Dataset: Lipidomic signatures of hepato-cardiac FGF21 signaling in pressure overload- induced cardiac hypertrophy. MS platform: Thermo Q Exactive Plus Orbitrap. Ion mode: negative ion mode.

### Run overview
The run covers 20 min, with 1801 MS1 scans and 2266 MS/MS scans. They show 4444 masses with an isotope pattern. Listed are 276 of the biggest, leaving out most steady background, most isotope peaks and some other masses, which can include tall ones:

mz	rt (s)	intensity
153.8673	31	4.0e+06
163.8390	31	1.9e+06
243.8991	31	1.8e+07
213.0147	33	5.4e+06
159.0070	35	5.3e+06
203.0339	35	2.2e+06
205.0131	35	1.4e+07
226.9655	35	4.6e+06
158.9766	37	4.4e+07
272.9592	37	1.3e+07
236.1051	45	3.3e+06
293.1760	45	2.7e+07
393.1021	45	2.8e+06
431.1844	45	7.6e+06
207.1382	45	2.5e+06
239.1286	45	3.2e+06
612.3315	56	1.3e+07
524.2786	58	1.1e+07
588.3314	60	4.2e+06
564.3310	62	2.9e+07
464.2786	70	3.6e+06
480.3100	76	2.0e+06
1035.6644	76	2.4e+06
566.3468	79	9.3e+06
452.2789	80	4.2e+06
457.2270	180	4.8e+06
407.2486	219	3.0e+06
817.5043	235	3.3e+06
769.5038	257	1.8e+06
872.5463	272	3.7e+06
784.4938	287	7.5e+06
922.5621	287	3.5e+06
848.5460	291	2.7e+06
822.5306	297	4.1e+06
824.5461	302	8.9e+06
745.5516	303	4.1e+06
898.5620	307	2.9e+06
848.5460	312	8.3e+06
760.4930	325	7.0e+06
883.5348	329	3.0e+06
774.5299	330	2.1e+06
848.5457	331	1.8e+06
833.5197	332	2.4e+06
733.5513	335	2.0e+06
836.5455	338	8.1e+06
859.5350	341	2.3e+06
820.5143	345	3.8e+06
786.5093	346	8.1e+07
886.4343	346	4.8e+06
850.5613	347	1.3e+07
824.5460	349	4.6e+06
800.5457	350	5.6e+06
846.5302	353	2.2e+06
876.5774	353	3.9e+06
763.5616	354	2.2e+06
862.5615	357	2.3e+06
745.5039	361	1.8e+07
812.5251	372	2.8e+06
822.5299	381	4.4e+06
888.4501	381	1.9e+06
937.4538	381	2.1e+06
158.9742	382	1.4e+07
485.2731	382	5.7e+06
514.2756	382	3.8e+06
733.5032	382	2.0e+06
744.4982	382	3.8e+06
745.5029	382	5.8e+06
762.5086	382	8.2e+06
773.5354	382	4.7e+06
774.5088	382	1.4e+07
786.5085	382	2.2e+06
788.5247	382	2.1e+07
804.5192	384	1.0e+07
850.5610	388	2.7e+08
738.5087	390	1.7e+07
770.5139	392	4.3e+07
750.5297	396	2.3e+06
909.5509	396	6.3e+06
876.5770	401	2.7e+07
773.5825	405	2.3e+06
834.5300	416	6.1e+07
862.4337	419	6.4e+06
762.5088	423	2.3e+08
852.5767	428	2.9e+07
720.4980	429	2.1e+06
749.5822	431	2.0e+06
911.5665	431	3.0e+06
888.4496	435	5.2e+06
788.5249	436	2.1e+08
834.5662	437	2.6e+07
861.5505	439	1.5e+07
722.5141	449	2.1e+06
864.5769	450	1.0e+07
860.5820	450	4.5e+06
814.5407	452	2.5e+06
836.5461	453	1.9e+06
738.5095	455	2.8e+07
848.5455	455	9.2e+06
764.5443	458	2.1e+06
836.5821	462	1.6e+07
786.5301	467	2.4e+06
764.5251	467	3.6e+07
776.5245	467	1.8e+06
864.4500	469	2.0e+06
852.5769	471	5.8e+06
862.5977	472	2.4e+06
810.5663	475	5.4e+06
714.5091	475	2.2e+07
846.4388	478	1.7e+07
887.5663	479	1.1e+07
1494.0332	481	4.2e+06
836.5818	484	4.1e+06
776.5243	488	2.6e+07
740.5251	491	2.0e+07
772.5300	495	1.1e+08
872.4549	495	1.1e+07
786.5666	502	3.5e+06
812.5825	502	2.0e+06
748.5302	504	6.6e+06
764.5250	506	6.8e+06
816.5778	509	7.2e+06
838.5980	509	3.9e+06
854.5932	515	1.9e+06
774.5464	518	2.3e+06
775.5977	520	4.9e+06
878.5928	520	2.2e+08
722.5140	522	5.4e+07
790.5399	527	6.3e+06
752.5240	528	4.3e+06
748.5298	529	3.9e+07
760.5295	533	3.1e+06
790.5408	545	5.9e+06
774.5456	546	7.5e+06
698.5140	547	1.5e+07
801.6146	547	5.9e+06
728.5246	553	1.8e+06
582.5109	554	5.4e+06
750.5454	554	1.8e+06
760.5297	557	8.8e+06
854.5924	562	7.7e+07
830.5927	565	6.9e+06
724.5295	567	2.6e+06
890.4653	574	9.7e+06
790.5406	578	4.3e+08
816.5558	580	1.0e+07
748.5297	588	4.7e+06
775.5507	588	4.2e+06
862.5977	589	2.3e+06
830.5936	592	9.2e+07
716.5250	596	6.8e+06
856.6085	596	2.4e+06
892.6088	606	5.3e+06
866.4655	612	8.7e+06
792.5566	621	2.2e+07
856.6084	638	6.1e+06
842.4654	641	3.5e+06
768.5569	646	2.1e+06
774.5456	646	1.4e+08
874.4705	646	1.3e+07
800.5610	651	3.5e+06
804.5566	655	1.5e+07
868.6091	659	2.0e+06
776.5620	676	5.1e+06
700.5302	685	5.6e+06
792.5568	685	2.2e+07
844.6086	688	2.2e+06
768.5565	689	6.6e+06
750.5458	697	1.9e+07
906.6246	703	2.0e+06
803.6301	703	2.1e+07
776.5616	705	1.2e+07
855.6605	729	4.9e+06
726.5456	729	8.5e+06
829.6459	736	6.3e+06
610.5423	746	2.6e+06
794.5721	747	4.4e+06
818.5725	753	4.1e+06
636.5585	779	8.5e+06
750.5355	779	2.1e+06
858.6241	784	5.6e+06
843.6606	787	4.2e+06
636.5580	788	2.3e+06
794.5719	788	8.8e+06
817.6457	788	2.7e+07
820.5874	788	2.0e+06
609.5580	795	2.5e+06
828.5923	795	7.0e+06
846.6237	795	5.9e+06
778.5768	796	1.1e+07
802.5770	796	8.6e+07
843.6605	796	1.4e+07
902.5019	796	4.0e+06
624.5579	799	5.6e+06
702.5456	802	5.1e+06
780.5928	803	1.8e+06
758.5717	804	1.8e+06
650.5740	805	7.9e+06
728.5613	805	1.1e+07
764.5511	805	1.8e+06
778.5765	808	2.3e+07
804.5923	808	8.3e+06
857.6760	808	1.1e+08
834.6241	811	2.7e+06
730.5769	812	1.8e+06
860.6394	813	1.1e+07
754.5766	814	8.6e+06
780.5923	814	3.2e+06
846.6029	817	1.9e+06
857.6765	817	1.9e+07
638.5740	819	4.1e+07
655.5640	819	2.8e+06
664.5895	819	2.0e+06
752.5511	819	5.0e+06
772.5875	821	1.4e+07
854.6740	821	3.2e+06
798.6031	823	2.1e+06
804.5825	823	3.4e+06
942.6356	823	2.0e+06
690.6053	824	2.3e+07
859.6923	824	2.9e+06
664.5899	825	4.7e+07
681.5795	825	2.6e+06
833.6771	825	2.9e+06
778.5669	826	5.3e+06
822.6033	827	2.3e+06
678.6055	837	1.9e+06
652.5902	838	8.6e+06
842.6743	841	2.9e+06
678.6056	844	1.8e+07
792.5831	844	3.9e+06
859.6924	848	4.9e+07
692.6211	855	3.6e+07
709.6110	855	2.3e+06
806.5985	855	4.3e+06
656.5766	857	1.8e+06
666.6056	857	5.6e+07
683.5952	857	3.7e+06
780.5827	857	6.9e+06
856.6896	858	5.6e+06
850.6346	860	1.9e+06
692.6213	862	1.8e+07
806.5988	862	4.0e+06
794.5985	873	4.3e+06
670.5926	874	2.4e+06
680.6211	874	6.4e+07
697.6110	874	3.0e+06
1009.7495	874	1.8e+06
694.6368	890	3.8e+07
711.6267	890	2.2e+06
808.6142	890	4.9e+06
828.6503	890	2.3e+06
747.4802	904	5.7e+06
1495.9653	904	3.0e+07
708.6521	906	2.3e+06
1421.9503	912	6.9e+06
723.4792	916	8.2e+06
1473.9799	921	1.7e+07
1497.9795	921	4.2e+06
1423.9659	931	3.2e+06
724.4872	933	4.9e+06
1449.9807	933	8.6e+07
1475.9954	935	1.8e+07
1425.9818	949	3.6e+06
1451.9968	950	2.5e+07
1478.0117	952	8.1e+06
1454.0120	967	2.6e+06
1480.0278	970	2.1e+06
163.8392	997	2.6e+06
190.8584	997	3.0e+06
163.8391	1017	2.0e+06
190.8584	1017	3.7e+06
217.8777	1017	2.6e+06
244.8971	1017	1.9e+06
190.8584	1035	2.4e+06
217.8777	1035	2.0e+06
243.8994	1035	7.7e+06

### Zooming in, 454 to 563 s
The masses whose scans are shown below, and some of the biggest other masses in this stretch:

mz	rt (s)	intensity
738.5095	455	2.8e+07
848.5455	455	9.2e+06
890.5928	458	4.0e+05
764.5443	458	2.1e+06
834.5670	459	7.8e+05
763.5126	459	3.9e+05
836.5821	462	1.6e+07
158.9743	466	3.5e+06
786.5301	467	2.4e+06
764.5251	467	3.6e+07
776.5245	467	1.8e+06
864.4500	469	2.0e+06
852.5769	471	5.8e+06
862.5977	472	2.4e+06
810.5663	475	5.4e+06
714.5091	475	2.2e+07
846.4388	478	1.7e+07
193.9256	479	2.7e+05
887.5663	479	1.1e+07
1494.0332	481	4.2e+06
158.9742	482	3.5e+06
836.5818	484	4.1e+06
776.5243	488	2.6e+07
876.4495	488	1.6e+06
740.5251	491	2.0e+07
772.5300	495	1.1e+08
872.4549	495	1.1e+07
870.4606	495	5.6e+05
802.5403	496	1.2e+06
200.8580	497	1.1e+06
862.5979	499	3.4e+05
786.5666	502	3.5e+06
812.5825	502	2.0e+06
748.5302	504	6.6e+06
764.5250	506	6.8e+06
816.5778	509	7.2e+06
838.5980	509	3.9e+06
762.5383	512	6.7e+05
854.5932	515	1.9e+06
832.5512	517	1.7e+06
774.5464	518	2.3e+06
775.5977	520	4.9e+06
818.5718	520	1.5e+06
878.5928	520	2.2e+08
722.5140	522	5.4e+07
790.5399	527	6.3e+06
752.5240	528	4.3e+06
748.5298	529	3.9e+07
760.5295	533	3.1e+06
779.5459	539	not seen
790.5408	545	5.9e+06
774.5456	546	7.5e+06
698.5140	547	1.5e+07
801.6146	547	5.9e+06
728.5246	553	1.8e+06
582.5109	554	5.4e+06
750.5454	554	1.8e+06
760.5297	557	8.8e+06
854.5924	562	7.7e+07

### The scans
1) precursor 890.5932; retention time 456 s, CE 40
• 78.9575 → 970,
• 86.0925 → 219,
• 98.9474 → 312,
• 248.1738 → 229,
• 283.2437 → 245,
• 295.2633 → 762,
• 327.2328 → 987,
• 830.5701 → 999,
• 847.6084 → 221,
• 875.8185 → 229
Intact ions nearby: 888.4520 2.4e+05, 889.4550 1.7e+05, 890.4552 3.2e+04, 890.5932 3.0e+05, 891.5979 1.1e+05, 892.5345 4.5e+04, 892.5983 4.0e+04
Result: PC 19:1_22:6, C49H84NO8P, [M+HCOO]-; phosphatidylcholine by its class-specific fragments. Chain lengths come from the fragments; sn-positions and double-bond positions are open.
Fragment ions:
830.5701 C48H81NO8P- (C2H4O2 lost)
327.2328 C22H31O2-
295.2633 C19H35O2-
283.2437 C21H31-

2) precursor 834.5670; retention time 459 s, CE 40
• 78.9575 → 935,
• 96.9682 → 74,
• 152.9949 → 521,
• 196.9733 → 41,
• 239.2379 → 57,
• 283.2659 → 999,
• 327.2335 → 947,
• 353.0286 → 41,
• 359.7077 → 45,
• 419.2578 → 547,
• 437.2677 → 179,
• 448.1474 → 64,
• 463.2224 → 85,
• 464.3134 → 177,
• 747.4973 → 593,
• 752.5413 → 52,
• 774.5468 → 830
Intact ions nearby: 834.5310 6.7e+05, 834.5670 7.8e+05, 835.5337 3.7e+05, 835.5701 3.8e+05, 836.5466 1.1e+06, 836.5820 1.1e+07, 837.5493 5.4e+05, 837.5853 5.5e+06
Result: Ion formula C47H81NO9P-; adduct and structure open. Estimated probability 0.95. Class: Glycerophospholipids.
Fragment ions:
747.4973 C43H72O8P- (C4H9NO lost)
464.3134 C23H47NO6P-
437.2677 C21H42O7P-
327.2335 C22H31O2-
239.2379 C16H31O-
152.9949 C3H6O5P-

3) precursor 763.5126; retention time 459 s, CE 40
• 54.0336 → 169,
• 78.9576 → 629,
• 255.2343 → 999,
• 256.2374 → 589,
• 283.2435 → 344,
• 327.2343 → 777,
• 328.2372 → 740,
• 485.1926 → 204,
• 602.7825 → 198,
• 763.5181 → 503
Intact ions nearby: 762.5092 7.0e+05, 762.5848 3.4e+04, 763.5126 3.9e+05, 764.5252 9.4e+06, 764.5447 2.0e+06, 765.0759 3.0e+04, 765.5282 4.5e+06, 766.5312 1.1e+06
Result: Ion formula C43H73NO8P-; adduct and structure open. The selected precursor is its M+1 isotope peak.

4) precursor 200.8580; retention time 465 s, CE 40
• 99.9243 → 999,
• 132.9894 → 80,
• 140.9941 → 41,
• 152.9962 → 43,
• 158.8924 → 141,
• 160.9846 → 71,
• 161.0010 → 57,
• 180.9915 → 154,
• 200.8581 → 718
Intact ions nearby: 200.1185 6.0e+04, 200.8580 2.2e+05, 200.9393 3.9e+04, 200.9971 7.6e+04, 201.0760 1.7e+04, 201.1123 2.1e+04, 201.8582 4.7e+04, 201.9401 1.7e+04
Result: Likely inorganic or metal-containing ion. Estimated probability 0.80.

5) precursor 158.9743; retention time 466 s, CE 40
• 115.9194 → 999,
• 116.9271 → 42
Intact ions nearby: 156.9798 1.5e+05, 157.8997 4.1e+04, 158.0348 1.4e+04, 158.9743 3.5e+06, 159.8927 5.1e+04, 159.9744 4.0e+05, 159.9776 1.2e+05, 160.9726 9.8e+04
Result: Likely inorganic or metal-containing ion. Estimated probability 0.80.

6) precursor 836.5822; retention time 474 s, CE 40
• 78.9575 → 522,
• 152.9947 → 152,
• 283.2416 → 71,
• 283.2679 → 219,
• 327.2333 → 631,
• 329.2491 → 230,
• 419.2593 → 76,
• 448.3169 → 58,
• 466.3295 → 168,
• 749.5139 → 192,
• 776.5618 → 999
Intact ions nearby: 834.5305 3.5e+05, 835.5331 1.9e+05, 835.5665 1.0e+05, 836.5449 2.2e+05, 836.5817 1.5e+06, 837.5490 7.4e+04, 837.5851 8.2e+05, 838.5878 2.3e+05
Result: A weak lead: PC O-38:6, C46H82NO7P, [M+HCOO]-. Estimated probability 0.67.
Fragment ions:
776.5618 C45H79NO7P- (C2H4O2 lost)
749.5139 C43H74O8P- (C4H9NO lost)
466.3295 C23H49NO6P-
419.2593 C28H35O3-
329.2491 C22H33O2-
327.2333 C22H31O2-

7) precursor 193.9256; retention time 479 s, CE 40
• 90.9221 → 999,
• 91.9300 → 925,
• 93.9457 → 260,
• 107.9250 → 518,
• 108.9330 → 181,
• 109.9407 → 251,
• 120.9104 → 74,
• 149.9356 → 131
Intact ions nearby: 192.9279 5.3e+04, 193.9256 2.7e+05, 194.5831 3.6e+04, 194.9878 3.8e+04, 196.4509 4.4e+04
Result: Likely inorganic or metal-containing ion. Estimated probability 0.80.

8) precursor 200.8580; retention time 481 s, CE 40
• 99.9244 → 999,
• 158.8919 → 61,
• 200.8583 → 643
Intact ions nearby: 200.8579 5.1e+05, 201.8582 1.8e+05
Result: Likely inorganic or metal-containing ion. Estimated probability 0.80.

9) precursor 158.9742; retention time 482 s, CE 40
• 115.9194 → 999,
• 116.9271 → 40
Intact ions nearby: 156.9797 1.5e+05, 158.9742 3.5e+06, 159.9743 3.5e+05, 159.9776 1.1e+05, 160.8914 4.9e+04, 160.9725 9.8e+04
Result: Likely inorganic or metal-containing ion. Estimated probability 0.80.

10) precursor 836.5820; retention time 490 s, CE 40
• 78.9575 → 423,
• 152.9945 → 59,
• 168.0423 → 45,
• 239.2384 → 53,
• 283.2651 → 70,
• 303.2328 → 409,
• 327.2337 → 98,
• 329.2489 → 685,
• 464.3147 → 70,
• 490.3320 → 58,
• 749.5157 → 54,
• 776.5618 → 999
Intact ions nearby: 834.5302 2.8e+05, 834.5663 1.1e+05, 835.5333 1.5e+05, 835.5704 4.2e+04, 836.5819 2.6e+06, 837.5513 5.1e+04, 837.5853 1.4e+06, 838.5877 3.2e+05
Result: Ion C47H83NO9P-, likely [M+HCOO]- of C46H82NO7P; structure open. Estimated probability 0.97. Class: Glycerophospholipids.
Fragment ions:
776.5618 C45H79NO7P- (C2H4O2 lost)
464.3147 C23H47NO6P-
329.2489 C22H33O2-
327.2337 C22H31O2-
303.2328 C20H31O2-
239.2384 C16H31O-
168.0423 C4H11NO4P-

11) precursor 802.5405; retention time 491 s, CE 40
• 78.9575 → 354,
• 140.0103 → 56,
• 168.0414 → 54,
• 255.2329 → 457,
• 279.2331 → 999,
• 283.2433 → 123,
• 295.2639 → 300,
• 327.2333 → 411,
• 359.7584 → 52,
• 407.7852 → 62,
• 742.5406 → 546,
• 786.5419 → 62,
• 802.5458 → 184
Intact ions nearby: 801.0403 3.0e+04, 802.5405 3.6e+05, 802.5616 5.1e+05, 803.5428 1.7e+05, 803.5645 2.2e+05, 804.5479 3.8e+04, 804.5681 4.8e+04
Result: Tentative composition C46H77NO8P-. The spectrum may be mixed.
Fragment ions:
802.5458 C46H77NO8P- (precursor)
327.2333 C22H31O2-
295.2639 C19H35O2-
283.2433 C21H31-
279.2331 C18H31O2-
255.2329 C16H31O2-

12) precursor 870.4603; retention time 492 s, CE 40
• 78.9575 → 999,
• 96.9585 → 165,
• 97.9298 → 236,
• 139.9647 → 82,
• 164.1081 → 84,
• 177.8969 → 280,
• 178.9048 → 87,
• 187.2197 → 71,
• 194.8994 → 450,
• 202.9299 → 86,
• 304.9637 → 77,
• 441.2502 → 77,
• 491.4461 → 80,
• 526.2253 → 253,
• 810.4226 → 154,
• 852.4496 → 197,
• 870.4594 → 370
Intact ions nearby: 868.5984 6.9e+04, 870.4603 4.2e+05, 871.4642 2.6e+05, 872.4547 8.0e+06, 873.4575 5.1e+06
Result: Neutral losses: H2O to 852.4496. No confident formula. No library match.

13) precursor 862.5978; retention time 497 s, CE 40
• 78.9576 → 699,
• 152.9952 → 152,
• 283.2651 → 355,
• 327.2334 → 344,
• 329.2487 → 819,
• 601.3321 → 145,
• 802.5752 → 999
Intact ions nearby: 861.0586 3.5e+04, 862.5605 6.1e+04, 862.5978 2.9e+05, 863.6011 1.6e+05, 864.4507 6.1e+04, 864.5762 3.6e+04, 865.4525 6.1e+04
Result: Ion C49H85NO9P-, likely [M+HCOO]- of C48H84NO7P; structure open. Estimated probability 0.98. Class: Glycerophospholipids.
Fragment ions:
802.5752 C47H81NO7P- (C2H4O2 lost)
329.2487 C22H33O2-
327.2334 C22H31O2-
152.9952 C3H6O5P-

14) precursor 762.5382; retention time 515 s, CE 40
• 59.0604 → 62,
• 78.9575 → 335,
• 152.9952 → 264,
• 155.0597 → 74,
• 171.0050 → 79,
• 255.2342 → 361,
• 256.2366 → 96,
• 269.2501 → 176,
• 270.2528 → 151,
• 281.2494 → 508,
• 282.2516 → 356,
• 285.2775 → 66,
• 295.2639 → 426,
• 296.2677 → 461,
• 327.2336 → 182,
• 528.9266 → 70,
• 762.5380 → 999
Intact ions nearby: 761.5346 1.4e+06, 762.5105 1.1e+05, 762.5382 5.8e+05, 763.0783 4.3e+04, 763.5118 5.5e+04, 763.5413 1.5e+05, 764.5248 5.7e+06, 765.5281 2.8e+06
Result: Ion formula C41H78O10P-; adduct and structure open. The selected precursor is its M+1 isotope peak.

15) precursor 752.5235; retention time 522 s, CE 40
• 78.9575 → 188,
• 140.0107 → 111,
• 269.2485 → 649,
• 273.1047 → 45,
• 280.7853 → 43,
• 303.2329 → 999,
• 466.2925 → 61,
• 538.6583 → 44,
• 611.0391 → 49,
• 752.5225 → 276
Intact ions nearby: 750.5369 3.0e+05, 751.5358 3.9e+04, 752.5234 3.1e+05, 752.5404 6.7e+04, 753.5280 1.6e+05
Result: [M-H]- of PE 17:0_20:4, C42H76NO8P (rule-based lipid annotation).
Fragment ions:
752.5225 C42H75NO8P- (precursor)
466.2925 C22H45NO7P-
303.2329 C20H31O2-
269.2485 C17H33O2-
140.0107 C6H4O4-•

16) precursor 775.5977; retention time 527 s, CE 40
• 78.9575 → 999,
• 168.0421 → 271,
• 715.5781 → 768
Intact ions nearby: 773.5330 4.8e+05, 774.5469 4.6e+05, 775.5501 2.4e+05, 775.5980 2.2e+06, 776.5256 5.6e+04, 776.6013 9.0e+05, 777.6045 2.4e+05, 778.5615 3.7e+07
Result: sphingomyelin; SM 36:1;O2; C41H83N2O6P; [M+HCOO]-.
Fragment ions:
168.0421 C4H11NO4P-

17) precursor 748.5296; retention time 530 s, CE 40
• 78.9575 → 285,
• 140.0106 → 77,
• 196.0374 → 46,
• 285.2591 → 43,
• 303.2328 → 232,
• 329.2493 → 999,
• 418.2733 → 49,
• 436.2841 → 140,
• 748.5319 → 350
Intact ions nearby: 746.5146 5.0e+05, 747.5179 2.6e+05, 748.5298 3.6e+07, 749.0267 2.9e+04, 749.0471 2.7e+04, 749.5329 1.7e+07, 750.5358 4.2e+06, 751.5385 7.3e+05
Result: Ion C43H75NO7P-, likely [M-H]- of C43H76NO7P; structure open. Estimated probability 0.99. Class: Glycerophospholipids.
Fragment ions:
748.5319 C43H75NO7P- (precursor)
436.2841 C21H43NO6P-
418.2733 C21H41NO5P-
329.2493 C22H33O2-
303.2328 C20H31O2-
285.2591 C21H33-
196.0374 C5H11NO5P-

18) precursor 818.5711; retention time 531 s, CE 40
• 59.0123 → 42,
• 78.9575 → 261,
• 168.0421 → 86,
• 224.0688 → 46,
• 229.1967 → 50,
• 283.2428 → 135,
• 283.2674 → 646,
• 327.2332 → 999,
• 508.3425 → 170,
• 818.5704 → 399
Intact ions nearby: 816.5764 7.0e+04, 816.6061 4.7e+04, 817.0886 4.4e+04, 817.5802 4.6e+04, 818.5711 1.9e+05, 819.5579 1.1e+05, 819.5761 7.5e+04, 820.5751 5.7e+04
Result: Ion C47H81NO8P-, likely [M-H]- of C47H82NO8P; structure open. Estimated probability 0.99. Class: Glycerophospholipids.
Fragment ions:
818.5704 C47H81NO8P- (precursor)
508.3425 C32H46NO4-
327.2332 C22H31O2-
283.2428 C21H31-
229.1967 C17H25-
224.0688 C7H15NO5P-
168.0421 C4H11NO4P-

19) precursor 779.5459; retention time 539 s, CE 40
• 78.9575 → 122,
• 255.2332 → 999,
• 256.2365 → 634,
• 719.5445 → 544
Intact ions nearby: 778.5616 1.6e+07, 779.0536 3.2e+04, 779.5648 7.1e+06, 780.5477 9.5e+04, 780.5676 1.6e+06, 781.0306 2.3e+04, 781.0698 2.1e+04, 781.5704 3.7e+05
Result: Tentative composition C44H77NO8P-. The selected precursor is its M+1 isotope peak.

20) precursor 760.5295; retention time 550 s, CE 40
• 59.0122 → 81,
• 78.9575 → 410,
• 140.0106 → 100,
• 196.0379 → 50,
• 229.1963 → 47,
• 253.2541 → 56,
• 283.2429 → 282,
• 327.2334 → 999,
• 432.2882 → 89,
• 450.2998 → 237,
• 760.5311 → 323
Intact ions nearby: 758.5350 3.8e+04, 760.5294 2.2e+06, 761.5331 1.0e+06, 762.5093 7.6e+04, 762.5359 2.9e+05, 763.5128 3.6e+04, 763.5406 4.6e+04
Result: Ion C44H75NO7P-, likely [M-H]- of C44H76NO7P; structure open. Estimated probability 0.99. Class: Glycerophospholipids.
Fragment ions:
760.5311 C44H75NO7P- (precursor)
432.2882 C22H43NO5P-
327.2334 C22H31O2-
283.2429 C21H31-
253.2541 C17H33O-
229.1963 C17H25-
196.0379 C5H11NO5P-
140.0106 C6H4O4-•

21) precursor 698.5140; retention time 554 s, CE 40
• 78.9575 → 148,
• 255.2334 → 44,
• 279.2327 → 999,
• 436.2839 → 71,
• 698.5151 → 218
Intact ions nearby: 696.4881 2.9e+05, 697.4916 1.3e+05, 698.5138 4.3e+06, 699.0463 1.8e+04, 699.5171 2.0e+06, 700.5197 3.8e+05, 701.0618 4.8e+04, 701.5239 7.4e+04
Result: Ion C39H73NO7P-, likely [M-H]- of C39H74NO7P; structure open. Estimated probability 1.00. Class: Glycerophospholipids.
Fragment ions:
698.5151 C39H73NO7P- (precursor)
436.2839 C21H43NO6P-
279.2327 C18H31O2-
255.2334 C16H31O2-

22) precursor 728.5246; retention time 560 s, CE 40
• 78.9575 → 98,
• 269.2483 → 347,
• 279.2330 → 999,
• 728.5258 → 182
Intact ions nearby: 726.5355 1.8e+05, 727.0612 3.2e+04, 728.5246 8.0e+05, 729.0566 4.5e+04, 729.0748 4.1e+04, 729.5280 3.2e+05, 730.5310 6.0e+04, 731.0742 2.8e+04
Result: phosphatidylethanolamine; PE 17:0_18:2; C40H76NO8P; [M-H]-.
Fragment ions:
728.5258 C40H75NO8P- (precursor)
279.2330 C18H31O2-
269.2483 C17H33O2-

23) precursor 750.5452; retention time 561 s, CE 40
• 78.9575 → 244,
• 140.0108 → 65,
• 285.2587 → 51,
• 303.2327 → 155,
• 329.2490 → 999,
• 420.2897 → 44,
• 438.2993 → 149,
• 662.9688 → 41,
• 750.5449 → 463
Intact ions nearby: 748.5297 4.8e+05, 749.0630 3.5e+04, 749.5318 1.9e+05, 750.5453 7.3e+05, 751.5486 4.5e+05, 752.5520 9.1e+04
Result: Lipid PE O-38:5 (C43H78NO7P, [M-H]-); chains and positions are not fixed. Estimated probability 0.95.
Fragment ions:
750.5449 C43H77NO7P- (precursor)
438.2993 C21H45NO6P-
329.2490 C22H33O2-
303.2327 C20H31O2-
285.2587 C21H33-
140.0108 C2H7NO4P-

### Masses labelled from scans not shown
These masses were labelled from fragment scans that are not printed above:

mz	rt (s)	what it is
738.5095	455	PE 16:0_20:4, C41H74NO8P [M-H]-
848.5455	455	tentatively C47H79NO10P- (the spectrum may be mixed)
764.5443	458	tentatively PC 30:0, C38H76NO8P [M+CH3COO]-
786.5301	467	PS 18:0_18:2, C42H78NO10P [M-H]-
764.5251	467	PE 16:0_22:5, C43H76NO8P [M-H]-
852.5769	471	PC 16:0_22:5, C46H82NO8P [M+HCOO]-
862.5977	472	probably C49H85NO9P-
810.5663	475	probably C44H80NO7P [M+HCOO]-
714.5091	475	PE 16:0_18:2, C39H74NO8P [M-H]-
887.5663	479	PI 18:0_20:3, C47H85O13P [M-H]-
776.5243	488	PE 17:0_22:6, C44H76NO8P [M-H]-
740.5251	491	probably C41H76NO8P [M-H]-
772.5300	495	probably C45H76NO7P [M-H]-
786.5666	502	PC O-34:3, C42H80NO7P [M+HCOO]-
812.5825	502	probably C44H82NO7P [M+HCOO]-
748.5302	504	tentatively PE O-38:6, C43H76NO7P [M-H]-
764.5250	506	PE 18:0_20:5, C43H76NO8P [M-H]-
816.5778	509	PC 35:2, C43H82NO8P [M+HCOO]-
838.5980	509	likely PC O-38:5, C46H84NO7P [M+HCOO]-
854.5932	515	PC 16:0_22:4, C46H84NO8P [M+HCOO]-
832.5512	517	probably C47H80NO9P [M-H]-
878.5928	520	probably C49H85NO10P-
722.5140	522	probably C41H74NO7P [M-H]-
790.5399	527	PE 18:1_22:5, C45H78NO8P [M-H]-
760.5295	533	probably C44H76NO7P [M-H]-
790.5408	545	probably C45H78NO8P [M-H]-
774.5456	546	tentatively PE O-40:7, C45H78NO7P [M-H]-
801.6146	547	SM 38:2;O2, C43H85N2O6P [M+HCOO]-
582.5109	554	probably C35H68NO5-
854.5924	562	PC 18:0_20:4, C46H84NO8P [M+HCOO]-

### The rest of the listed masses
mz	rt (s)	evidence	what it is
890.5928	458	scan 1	PC 19:1_22:6, C49H84NO8P [M+HCOO]-
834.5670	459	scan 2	C47H81NO9P-
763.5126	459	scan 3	perhaps an isotope peak of C43H73NO8P-
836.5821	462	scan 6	tentatively PC O-38:6, C46H82NO7P [M+HCOO]-
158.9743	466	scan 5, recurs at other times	probably an inorganic or metal-containing ion (perhaps background, or a peak's tail)
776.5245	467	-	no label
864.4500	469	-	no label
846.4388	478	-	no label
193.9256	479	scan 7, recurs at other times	probably an inorganic or metal-containing ion (perhaps background, or a peak's tail)
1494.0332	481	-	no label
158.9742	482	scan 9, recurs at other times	probably an inorganic or metal-containing ion (perhaps background, or a peak's tail)
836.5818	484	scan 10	probably C46H82NO7P [M+HCOO]-
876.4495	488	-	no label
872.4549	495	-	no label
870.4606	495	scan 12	no label
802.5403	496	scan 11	tentatively C46H77NO8P- (the spectrum may be mixed)
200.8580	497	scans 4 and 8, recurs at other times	probably an inorganic or metal-containing ion (perhaps background, or a peak's tail)
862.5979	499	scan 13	probably C48H84NO7P [M+HCOO]-
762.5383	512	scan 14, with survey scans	probably an isotope peak of 761.5350
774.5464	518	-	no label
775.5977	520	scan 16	SM 36:1;O2, C41H83N2O6P [M+HCOO]-
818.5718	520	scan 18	probably C47H82NO8P [M-H]-
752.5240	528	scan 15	PE 17:0_20:4, C42H76NO8P [M-H]-
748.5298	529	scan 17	probably C43H76NO7P [M-H]-
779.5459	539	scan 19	perhaps an isotope peak of C44H77NO8P- (not in the survey scan, so doubtful)
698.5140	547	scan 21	probably C39H74NO7P [M-H]-
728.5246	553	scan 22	PE 17:0_18:2, C40H76NO8P [M-H]-
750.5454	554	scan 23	PE O-38:5, C43H78NO7P [M-H]-
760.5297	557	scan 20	probably C44H76NO7P [M-H]-